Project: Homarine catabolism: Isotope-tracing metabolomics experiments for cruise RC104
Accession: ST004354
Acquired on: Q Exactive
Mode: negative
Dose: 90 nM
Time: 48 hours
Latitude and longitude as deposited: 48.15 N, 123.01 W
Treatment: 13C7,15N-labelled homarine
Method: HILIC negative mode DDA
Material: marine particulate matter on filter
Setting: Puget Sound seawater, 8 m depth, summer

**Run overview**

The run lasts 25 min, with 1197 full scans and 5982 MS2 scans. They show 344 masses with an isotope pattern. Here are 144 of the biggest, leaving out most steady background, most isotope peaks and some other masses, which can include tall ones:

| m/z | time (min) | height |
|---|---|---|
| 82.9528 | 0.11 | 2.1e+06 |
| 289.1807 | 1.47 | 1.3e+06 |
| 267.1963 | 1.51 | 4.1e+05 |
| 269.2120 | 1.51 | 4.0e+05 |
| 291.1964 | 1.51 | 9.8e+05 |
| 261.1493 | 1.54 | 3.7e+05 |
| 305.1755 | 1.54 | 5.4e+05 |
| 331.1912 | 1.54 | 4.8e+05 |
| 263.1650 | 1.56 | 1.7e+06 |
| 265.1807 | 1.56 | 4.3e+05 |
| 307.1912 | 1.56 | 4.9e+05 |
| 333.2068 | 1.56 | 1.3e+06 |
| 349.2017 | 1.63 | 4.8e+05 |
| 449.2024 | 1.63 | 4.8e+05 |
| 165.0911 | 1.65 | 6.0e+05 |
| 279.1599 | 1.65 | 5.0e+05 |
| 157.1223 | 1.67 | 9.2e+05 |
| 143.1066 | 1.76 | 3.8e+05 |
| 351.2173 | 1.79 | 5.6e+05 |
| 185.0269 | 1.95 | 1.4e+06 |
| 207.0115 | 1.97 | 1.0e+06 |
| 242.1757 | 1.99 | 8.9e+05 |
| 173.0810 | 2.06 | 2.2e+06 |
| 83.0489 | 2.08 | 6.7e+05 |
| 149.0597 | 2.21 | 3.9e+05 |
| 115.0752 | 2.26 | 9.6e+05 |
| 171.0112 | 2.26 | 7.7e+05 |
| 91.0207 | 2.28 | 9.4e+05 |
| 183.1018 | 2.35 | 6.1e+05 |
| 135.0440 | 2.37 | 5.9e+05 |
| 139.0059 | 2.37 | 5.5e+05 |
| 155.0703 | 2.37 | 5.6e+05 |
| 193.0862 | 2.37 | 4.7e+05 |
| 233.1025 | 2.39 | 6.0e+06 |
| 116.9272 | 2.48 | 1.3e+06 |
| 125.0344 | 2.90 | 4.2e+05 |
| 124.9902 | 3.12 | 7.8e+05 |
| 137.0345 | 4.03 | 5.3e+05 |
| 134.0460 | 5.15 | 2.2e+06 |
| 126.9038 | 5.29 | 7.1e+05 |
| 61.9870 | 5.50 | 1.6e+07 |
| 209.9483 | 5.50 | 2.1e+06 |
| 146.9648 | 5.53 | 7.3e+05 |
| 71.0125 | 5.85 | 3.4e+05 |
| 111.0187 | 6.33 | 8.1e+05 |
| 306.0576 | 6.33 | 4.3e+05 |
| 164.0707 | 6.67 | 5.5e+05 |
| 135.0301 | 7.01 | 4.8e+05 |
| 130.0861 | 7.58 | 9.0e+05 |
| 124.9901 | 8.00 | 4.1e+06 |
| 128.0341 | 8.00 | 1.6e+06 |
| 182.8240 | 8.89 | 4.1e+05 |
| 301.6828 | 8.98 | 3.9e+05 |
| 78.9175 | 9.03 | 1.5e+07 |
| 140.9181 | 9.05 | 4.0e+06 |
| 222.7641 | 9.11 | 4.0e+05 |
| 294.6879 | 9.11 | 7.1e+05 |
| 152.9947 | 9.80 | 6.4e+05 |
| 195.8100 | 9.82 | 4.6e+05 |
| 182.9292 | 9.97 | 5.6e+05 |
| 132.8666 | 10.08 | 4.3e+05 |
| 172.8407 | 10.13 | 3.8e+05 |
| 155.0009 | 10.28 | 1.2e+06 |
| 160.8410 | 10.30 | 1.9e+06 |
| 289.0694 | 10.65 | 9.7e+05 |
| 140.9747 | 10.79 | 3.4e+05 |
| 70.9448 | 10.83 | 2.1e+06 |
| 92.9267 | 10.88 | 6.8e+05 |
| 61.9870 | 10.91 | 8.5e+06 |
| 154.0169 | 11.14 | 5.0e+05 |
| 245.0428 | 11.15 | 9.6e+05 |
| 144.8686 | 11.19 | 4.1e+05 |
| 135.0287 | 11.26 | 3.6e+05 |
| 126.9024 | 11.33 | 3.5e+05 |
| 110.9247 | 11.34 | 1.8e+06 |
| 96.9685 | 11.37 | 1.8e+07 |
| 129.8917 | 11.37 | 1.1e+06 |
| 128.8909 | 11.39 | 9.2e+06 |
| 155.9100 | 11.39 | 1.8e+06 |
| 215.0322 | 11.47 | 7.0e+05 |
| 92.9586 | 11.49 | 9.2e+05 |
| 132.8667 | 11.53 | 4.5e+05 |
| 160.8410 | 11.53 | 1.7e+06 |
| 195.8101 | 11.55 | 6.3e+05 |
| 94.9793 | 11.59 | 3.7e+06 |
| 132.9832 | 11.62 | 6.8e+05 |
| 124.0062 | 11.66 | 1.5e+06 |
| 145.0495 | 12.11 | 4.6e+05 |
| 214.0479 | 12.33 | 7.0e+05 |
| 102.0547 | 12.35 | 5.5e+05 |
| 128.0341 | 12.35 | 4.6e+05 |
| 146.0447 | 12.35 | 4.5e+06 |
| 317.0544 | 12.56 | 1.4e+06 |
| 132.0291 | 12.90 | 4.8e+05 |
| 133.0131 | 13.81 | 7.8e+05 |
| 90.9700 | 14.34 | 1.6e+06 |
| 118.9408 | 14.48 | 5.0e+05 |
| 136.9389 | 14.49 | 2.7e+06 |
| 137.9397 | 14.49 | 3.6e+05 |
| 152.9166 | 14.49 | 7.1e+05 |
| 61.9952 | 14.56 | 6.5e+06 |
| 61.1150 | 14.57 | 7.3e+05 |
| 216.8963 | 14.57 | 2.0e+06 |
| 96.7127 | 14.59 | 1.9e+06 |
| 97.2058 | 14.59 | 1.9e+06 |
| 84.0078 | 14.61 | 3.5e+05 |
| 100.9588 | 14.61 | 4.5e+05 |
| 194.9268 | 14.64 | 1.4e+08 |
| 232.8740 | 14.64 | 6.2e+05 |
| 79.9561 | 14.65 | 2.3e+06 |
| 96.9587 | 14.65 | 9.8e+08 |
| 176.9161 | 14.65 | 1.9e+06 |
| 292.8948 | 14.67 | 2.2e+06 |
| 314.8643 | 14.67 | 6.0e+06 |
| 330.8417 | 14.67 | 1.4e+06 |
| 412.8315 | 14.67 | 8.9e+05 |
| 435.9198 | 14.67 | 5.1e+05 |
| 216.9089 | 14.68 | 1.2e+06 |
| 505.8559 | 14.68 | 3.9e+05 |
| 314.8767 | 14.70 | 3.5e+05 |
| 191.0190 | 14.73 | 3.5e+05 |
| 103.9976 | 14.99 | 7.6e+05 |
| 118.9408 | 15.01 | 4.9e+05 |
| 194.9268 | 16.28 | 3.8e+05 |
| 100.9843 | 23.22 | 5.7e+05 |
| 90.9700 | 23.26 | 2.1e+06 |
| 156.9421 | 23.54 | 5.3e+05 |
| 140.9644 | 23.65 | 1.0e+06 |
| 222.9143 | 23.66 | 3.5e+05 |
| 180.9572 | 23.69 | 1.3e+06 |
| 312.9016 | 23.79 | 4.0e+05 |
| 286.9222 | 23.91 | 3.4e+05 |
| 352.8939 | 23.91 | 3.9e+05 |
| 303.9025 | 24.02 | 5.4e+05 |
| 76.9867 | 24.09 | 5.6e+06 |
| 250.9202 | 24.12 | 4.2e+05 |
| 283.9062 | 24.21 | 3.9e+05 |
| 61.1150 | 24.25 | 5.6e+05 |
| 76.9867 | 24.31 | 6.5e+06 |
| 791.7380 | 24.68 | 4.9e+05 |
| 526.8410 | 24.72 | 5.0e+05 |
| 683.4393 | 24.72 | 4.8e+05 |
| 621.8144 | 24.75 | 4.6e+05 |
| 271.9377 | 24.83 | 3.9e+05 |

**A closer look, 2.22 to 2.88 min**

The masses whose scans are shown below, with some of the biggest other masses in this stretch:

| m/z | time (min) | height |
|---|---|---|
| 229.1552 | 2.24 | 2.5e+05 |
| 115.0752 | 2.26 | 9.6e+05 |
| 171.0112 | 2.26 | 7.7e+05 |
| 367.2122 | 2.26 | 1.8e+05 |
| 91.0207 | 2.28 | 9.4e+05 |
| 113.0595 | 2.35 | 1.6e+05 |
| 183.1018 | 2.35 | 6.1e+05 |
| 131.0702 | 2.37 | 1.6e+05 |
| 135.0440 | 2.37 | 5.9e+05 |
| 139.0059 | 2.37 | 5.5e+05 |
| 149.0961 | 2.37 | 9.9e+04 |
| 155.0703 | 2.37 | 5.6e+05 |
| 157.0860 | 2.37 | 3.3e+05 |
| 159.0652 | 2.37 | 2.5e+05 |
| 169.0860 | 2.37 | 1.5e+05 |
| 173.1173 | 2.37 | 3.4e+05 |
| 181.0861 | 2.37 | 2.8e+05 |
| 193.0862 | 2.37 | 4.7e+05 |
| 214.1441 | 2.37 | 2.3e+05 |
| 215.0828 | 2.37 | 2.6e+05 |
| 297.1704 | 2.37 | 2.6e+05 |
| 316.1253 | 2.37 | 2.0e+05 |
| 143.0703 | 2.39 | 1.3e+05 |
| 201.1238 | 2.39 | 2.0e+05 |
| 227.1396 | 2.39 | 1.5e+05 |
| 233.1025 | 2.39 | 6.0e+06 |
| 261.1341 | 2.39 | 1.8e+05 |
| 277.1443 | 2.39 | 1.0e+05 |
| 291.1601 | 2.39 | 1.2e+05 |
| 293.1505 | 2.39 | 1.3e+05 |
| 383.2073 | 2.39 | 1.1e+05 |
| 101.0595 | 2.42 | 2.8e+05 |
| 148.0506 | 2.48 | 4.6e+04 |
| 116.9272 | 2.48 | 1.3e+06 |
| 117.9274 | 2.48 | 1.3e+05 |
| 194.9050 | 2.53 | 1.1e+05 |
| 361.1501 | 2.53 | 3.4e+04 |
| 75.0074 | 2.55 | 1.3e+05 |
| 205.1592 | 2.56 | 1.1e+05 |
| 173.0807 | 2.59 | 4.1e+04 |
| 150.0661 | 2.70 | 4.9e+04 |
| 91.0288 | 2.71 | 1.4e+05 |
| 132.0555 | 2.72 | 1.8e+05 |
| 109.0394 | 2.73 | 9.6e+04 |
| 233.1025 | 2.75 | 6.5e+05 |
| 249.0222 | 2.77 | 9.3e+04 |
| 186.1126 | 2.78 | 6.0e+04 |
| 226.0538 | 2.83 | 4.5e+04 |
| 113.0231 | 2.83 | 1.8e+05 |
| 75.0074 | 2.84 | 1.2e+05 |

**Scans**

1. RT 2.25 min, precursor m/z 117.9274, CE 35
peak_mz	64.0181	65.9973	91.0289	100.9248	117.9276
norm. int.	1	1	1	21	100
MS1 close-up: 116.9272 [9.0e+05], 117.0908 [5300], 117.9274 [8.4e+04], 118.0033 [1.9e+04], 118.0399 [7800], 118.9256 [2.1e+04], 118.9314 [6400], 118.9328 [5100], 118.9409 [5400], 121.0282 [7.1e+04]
No annotation.

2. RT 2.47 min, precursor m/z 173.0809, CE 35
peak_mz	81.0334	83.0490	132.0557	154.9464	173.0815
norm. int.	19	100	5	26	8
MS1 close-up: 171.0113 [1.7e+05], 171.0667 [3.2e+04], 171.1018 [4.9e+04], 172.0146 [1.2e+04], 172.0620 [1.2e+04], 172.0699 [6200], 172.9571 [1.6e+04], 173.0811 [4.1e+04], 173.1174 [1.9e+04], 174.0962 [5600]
The ion is C8H13O4-.
Peak formulas, by exact mass:
- 81.0334 C5H5O- (C3H8O3 lost)
- 83.0490 C5H7O- (C3H6O3 lost)
- 173.0815 C8H13O4- precursor

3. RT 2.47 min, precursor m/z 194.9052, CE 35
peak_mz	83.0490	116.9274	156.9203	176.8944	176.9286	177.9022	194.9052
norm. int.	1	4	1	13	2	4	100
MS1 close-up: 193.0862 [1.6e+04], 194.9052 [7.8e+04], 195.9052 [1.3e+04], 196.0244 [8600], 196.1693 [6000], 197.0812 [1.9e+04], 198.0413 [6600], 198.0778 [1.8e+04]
Likely inorganic or metal-containing ion.

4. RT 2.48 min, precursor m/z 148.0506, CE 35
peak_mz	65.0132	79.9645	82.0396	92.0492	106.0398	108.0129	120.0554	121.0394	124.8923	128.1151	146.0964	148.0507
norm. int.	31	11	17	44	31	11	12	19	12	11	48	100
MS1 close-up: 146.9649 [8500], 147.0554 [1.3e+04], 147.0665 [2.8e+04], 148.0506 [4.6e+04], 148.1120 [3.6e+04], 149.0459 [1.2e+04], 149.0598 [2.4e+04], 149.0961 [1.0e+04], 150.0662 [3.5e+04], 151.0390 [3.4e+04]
Precursor loses HCN to 121.0394, CO to 120.0554, C2H2O to 106.0398. Fragments with one fitting formula: 120.0554 C6H6N3-, 106.0398 C5H4N3-, 92.0492 C6H6N-, 82.0396 C3H4N3-.

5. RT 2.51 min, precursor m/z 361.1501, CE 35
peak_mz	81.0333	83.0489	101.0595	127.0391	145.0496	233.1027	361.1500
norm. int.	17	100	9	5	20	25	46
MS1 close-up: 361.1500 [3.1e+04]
[M-H]- of C16H26O9; a weak lead is O=C(O)CCCCC(=O)OCCOCCOC(=O)CCCCC(=O)O or something close to it. Class: Carboxylic acids and derivatives.
Peak formulas, by exact mass:
- 81.0333 C5H5O-
- 83.0489 C5H7O-
- 101.0595 C5H9O2-
- 127.0391 C6H7O3-
- 145.0496 C6H9O4-
- 361.1500 C16H25O9- precursor
Structure candidates for C16H26O9 [M-H]-, most likely first:
- O=C(O)CCCCC(=O)OCCOCCOC(=O)CCCCC(=O)O: 40%
- something else: 60%

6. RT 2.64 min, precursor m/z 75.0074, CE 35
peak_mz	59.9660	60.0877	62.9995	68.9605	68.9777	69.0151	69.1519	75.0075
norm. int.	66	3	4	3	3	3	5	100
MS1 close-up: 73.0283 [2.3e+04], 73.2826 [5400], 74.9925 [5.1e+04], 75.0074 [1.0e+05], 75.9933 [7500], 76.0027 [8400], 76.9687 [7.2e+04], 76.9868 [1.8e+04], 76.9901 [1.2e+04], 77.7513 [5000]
Likely inorganic or metal-containing ion.

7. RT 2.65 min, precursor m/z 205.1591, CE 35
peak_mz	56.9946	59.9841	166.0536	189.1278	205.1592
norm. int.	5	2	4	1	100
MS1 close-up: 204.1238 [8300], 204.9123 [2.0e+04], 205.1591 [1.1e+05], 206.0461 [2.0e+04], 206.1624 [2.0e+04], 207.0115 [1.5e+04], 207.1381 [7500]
Ion formula probably C14H21O-. Possibly formed in the source.

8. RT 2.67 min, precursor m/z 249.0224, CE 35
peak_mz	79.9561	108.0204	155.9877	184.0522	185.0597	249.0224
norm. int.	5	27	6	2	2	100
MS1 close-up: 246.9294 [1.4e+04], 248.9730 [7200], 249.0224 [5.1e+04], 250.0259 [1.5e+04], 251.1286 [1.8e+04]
C12H10O4S, seen as [M-H]-. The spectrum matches Bisphenol S, O=S(=O)(c1ccc(O)cc1)c1ccc(O)cc1 (MSI level 2).
Peak formulas, by exact mass:
- 108.0204 C6H4O2-•
- 155.9877 C6H4O3S-•
- 185.0597 C12H9O2- (O2S lost)
- 249.0224 C12H9O4S- precursor

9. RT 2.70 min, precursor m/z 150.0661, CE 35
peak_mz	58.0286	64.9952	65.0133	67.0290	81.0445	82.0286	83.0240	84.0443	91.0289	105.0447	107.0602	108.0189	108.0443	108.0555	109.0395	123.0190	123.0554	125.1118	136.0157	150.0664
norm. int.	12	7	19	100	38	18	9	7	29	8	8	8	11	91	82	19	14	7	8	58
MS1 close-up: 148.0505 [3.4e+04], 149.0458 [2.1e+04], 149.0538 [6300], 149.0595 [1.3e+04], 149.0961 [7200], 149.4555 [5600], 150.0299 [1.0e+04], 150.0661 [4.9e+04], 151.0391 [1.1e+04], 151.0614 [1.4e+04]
Precursor loses C2H2O to 108.0555. Fragments with one fitting formula: 123.0554 C6H7N2O-, 109.0395 C5H5N2O-, 108.0555 C5H6N3-, 108.0443 C6H6NO-, 108.0189 C4H2N3O-, 107.0602 C6H7N2-, 105.0447 C6H5N2-, 91.0289 C5H3N2-, 83.0240 C3H3N2O-, 82.0286 C4H4NO-, 81.0445 C4H5N2-, 67.0290 C3H3N2-, 58.0286 C2H4NO-.

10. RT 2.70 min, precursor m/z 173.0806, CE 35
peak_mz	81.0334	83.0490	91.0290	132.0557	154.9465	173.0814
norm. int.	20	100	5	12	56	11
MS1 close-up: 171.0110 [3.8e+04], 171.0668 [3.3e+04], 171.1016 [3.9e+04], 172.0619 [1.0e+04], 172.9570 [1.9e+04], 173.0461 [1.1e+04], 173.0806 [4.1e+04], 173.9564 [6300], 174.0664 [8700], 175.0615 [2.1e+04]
The ion is C8H13O4-.
Peak formulas, by exact mass:
- 81.0334 C5H5O- (C3H8O3 lost)
- 83.0490 C5H7O- (C3H6O3 lost)
- 173.0814 C8H13O4- precursor

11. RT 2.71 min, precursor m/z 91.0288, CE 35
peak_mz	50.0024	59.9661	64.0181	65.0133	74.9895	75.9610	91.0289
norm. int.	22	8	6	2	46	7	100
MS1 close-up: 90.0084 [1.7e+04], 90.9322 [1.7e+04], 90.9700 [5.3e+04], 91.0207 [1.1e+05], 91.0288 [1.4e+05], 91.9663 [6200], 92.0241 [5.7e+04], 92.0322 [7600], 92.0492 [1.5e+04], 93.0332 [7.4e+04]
Fragments with one fitting formula: 64.0181 C4H2N-. The spectrum may be mixed.

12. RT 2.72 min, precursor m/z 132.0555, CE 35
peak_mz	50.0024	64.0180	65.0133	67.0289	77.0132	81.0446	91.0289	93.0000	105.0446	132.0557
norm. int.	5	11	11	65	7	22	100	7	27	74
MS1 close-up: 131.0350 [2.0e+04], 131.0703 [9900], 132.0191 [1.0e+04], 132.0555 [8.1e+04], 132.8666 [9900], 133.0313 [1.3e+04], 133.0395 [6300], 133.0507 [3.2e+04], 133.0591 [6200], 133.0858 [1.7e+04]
Precursor loses HCN to 105.0446. Fragments with one fitting formula: 105.0446 C6H5N2-, 91.0289 C5H3N2-, 64.0180 C4H2N-.

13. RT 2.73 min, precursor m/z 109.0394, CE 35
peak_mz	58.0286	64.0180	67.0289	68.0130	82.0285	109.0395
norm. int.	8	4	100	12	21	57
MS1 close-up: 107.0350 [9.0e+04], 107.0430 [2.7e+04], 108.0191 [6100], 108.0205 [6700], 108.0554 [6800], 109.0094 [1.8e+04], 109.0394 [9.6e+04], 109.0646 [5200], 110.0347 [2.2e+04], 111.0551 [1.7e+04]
Precursor loses HCN to 82.0285, C2H2O to 67.0289. Fragments with one fitting formula: 82.0285 C4H4NO-, 68.0130 C3H2NO-, 67.0289 C3H3N2-.

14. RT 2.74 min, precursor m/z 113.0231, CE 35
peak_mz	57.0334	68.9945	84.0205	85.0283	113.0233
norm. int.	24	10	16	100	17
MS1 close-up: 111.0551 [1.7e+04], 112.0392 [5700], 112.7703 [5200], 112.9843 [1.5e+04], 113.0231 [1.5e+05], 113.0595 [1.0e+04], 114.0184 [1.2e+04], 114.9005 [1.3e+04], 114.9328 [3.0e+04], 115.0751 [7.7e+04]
Likely formula C5H6O3 ([M-H]-, ion C5H5O3-).
Peak formulas, by exact mass:
- 57.0334 C3H5O- (C2O2 lost)
- 85.0283 C4H5O2- (CO lost)
- 113.0233 C5H5O3- precursor
Structure candidates for C5H6O3 [M-H]-, most likely first:
- CC1=C(O)C(=O)CO1: 33%
- 2-methyloxolane-3,4-dione, CC1OCC(=O)C1=O: 6%
- 3-hydroxy-2H-pyran-5-one, O=C1C=C(O)COC1: 4%
- something else: 57%

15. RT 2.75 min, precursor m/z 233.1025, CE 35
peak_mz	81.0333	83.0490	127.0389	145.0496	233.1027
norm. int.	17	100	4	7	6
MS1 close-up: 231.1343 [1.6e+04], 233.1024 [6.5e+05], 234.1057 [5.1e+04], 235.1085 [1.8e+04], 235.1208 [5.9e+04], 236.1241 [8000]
Ion formula probably C10H17O6-. Class: Hydroxy acids and derivatives.
Peak formulas, by exact mass:
- 81.0333 C5H5O-
- 83.0490 C5H7O-
- 127.0389 C6H7O3-
- 145.0496 C6H9O4- (C4H8O2 lost)
- 233.1027 C10H17O6- precursor
Structure candidates for C10H18O6 [M-H]-, most likely first:
- 6-[2-(2-hydroxyethoxy)ethoxy]-6-oxohexanoic acid, O=C(O)CCCCC(=O)OCCOCCO: 16%
- 6-(2,4-dihydroxybutoxy)-6-oxohexanoic acid, O=C(O)CCCCC(=O)OCC(O)CCO: 3%
- something else: 81%

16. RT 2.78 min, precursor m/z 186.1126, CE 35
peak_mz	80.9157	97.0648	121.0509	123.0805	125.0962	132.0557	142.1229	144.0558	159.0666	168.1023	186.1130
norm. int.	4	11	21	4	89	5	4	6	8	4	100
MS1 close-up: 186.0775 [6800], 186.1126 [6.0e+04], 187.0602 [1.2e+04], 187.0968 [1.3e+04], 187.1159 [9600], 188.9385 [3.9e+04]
Likely formula C9H17NO3 ([M-H]-, ion C9H16NO3-).
Peak formulas, by exact mass:
- 97.0648 C6H9O- (C3H7NO2 lost)
- 123.0805 C8H11O- (CH5NO2 lost)
- 125.0962 C8H13O- (CH3NO2 lost)
- 142.1229 C8H16NO- (CO2 lost)
- 168.1023 C9H14NO2- (H2O lost)
- 186.1130 C9H16NO3- precursor

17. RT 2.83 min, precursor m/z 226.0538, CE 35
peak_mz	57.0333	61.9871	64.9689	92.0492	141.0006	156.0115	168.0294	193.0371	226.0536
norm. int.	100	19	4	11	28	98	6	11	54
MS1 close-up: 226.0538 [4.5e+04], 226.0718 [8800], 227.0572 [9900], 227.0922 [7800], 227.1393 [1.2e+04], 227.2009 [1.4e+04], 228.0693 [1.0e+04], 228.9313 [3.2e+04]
The ion is C10H12NO3S-. Class: Benzene and substituted derivatives.
Peak formulas, by exact mass:
- 57.0333 C3H5O-
- 64.9689 HO2S-
- 92.0492 C6H6N-
- 141.0006 C6H5O2S- (C4H7NO lost)
- 156.0115 C6H6NO2S- (C4H6O lost)
- 226.0536 C10H12NO3S- precursor

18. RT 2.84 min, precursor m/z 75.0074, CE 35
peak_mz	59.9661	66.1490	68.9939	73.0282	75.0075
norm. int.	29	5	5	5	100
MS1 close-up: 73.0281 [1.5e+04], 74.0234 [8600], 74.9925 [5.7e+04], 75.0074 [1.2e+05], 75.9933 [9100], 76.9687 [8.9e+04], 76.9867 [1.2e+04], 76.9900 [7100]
Likely inorganic or metal-containing ion. This scan alone may not settle the call.

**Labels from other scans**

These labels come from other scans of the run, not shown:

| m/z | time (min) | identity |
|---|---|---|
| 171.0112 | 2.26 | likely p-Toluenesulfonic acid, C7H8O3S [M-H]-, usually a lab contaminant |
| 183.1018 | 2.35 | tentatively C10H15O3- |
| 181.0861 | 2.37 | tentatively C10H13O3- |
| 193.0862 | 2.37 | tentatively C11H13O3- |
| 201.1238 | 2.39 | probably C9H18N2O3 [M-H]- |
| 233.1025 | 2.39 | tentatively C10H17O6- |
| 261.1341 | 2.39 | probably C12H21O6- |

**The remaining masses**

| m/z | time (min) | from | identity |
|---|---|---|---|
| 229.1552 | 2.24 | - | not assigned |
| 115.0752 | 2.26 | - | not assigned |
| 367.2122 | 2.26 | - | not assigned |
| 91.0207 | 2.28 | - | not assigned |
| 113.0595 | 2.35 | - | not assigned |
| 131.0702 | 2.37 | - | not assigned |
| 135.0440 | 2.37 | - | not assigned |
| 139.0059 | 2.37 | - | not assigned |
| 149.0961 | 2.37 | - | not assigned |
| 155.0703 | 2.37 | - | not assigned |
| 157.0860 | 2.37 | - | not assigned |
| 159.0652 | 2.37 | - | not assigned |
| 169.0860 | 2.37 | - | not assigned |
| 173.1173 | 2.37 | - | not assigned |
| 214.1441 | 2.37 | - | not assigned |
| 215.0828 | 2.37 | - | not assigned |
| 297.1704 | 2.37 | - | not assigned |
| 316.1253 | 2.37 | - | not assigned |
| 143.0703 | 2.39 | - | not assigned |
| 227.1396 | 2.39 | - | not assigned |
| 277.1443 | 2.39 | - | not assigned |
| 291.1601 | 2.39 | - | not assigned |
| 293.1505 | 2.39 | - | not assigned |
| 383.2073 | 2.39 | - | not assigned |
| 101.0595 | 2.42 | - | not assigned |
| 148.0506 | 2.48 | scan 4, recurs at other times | not assigned (perhaps background, or a peak's tail) |
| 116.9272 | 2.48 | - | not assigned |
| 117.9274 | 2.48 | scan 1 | not assigned |
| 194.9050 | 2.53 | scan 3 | probably an inorganic or metal-containing ion |
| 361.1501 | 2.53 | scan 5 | tentatively O=C(O)CCCCC(=O)OCCOCCOC(=O)CCCCC(=O)O or an isomer, C16H26O9 [M-H]-, usually a lab contaminant |
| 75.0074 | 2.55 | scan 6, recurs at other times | probably an inorganic or metal-containing ion (perhaps background, or a peak's tail) |
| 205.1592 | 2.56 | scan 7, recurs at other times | tentatively C14H21O- (perhaps background, or a peak's tail) |
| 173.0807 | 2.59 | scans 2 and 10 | C8H13O4- |
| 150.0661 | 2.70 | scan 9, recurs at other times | not assigned (perhaps background, or a peak's tail) |
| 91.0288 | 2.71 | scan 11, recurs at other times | not assigned (perhaps background, or a peak's tail) |
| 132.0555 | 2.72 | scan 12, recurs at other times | not assigned (perhaps background, or a peak's tail) |
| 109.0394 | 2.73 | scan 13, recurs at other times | not assigned (perhaps background, or a peak's tail) |
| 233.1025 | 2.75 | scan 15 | tentatively C10H17O6- |
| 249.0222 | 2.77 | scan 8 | putatively Bisphenol S, C12H10O4S [M-H]-, usually a lab contaminant |
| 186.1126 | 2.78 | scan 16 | probably C9H17NO3 [M-H]- |
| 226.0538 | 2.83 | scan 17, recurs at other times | C10H12NO3S- (perhaps background, or a peak's tail) |
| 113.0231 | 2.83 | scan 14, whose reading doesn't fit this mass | not assigned |
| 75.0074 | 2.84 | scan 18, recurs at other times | probably an inorganic or metal-containing ion (perhaps background, or a peak's tail) |